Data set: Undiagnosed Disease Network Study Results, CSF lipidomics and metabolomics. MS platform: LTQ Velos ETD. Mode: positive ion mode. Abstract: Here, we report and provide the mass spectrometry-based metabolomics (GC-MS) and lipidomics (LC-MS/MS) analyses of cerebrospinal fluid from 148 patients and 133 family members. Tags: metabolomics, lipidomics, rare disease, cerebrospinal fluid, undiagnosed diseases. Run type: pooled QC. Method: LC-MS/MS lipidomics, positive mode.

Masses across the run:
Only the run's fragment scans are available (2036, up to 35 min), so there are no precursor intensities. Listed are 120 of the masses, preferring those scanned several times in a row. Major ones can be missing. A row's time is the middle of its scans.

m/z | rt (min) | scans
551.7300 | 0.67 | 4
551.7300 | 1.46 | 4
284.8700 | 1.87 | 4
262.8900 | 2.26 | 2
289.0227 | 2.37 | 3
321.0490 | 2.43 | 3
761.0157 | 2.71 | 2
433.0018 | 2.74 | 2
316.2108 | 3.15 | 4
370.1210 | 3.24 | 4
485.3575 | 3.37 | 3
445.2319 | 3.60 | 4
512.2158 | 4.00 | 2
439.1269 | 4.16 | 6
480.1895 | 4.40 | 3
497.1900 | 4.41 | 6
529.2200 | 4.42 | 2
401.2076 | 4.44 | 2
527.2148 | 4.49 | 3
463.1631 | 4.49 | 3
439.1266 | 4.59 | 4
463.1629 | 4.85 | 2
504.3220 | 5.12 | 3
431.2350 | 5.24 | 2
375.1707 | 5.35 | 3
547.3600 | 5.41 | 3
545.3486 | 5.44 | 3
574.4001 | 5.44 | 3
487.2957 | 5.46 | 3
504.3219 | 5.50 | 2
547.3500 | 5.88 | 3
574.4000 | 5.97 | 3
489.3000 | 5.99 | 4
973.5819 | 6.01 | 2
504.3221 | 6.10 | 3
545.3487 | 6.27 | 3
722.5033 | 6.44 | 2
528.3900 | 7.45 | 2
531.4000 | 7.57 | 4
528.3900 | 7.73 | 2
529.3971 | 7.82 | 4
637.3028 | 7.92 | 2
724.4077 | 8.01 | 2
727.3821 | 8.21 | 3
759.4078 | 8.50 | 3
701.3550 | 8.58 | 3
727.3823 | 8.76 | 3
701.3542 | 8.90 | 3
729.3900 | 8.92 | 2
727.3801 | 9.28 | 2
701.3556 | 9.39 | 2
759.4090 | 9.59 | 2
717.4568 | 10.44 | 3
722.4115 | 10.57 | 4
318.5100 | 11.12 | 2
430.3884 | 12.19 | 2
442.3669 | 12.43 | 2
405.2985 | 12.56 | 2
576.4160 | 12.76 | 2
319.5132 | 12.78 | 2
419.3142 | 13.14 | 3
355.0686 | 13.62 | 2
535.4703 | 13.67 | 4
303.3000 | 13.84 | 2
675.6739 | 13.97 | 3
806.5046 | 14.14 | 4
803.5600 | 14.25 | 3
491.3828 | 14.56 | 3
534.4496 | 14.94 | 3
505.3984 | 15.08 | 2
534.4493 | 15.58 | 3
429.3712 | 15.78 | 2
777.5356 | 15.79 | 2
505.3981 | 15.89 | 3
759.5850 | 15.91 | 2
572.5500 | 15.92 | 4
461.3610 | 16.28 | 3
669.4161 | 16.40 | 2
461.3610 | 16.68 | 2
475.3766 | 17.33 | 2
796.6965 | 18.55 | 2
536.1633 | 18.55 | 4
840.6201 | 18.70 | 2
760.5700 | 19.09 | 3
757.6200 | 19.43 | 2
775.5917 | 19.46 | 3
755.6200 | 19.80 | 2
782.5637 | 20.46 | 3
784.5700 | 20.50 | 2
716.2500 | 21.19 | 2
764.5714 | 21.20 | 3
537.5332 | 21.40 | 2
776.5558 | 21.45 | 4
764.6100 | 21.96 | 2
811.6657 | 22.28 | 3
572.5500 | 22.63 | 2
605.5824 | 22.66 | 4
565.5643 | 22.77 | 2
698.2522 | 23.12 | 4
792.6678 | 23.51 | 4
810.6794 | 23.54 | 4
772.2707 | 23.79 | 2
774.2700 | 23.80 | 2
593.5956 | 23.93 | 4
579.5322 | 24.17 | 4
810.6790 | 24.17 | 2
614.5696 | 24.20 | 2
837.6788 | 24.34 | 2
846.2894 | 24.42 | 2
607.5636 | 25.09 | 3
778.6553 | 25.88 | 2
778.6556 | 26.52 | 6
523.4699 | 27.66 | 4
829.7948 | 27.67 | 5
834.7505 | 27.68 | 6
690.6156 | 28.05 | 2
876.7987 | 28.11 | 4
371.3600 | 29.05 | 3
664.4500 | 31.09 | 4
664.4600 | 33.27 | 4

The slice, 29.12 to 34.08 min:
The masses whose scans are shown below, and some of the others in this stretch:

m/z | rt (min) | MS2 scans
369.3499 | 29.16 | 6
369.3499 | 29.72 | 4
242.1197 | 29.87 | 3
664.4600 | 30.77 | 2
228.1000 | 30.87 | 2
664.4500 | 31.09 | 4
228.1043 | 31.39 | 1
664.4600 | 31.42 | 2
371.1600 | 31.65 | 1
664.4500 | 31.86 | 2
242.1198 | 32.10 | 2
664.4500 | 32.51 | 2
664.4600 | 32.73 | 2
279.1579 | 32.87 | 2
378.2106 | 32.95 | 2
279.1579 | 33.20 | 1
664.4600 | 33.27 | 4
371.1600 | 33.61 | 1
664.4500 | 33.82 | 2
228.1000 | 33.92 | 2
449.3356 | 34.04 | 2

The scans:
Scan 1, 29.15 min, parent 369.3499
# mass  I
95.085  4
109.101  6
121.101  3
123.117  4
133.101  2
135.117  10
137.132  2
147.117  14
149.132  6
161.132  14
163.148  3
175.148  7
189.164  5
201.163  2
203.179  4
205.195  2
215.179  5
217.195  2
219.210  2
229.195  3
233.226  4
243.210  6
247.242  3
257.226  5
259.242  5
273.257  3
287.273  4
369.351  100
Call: Ion formula C27H45+; adduct and structure open. Confidence 1.00. Class: Steroids and steroid derivatives.

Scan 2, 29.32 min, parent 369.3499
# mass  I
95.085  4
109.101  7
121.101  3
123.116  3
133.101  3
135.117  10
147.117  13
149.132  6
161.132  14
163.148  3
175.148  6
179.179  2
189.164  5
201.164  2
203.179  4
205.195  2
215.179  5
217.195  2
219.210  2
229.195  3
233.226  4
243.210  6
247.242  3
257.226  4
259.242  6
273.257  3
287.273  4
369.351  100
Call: Ion formula C27H45+; adduct and structure open. Confidence 1.00.

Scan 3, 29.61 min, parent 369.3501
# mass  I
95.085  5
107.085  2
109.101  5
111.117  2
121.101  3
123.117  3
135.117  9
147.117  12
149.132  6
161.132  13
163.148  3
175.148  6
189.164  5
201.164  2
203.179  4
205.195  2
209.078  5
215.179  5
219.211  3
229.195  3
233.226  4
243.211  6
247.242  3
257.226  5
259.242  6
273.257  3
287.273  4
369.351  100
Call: Ion formula C27H45+; adduct and structure open. Confidence 1.00. Class: Steroids and steroid derivatives.

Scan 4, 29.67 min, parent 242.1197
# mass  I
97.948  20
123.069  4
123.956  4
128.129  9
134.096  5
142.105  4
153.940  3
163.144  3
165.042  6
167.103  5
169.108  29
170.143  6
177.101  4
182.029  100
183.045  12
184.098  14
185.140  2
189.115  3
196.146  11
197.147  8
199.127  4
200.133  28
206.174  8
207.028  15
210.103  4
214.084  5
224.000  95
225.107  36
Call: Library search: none. No formula scored well. Precursor loses C3H9N to 183.045. By mass alone: 169.108 C7H13N4O+.

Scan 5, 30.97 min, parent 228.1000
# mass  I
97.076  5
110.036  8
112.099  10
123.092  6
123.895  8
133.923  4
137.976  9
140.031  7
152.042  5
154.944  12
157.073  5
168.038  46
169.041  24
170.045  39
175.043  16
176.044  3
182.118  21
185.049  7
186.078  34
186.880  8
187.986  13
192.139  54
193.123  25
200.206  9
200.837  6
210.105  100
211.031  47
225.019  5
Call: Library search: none. No formula scored well. By mass alone: 123.092 C7H11N2+.

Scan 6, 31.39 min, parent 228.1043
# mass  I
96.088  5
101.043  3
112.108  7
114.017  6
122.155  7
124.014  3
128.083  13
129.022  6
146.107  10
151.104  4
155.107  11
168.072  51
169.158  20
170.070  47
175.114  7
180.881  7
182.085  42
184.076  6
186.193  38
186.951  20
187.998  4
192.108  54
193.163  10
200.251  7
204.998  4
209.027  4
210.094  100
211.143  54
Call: Tentative composition C11H18NO2S+. Much of the strong signal is not assigned to this ion.

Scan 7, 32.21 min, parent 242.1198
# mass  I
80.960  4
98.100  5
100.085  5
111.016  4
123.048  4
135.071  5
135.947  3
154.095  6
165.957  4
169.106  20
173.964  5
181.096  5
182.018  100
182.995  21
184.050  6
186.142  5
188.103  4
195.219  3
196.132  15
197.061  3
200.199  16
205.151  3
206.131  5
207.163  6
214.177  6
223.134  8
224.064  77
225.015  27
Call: Tentative composition C12H20NO2S+. A better scan would help confirm this. Much of the strong signal is not assigned to this ion.

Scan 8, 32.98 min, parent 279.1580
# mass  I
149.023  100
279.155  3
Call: Likely formula C16H22O4 ([M+H]+, ion C16H23O4+). Confidence 0.91.

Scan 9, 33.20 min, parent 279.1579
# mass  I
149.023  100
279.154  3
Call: Likely formula C16H22O4 ([M+H]+, ion C16H23O4+). Confidence 0.95. Class: Benzene and substituted derivatives.
Ranked candidates for C16H22O4 [M+H]+:
Dibutyl phthalate, CCCCOC(=O)c1ccccc1C(=O)OCCCC (0.30)
Octyl hydrogen phthalate, CCCCCCCCOC(=O)c1ccccc1C(=O)O (0.07)
Diisobutyl phthalate, CC(C)COC(=O)c1ccccc1C(=O)OCC(C)C (0.06)
other (0.57)

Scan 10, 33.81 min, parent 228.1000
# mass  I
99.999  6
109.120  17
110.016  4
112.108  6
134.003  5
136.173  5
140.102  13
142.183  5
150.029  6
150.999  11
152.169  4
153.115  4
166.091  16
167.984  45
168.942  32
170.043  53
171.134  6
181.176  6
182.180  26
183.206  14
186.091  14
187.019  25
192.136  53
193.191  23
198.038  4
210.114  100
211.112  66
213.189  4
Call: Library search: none. No formula scored well. Precursor loses C2H2O to 186.091.

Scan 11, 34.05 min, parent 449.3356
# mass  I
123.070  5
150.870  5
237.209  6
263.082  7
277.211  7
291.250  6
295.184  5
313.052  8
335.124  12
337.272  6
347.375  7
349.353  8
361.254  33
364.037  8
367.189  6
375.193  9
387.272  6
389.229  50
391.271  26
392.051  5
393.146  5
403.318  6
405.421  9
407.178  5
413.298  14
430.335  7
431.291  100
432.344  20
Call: Tentative composition C26H45N2O4+. A better scan would help confirm this. Much of the strong signal is not assigned to this ion.

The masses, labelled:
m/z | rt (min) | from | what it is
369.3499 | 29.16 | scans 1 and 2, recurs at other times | C27H45+ (perhaps background, or a peak's tail)
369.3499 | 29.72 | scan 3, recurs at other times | C27H45+ (perhaps background, or a peak's tail)
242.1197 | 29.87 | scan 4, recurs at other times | not assigned (perhaps background, or a peak's tail)
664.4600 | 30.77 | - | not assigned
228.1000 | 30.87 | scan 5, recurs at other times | not assigned (perhaps background, or a peak's tail)
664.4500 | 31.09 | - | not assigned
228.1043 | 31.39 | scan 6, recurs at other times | tentatively C11H18NO2S+ (the spectrum may be mixed) (perhaps background, or a peak's tail)
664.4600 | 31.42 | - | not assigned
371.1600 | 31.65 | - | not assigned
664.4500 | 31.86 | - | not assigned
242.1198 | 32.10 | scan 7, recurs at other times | tentatively C12H20NO2S+ (the spectrum may be mixed) (perhaps background, or a peak's tail)
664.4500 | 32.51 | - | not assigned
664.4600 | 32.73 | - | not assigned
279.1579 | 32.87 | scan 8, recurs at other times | probably C16H22O4 [M+H]+ (perhaps background, or a peak's tail)
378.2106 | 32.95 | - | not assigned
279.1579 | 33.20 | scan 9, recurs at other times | probably C16H22O4 [M+H]+ (perhaps background, or a peak's tail)
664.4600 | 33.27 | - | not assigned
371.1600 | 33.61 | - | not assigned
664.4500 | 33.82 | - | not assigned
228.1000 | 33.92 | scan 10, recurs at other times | not assigned (perhaps background, or a peak's tail)
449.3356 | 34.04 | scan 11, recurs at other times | tentatively C26H45N2O4+ (the spectrum may be mixed) (perhaps background, or a peak's tail)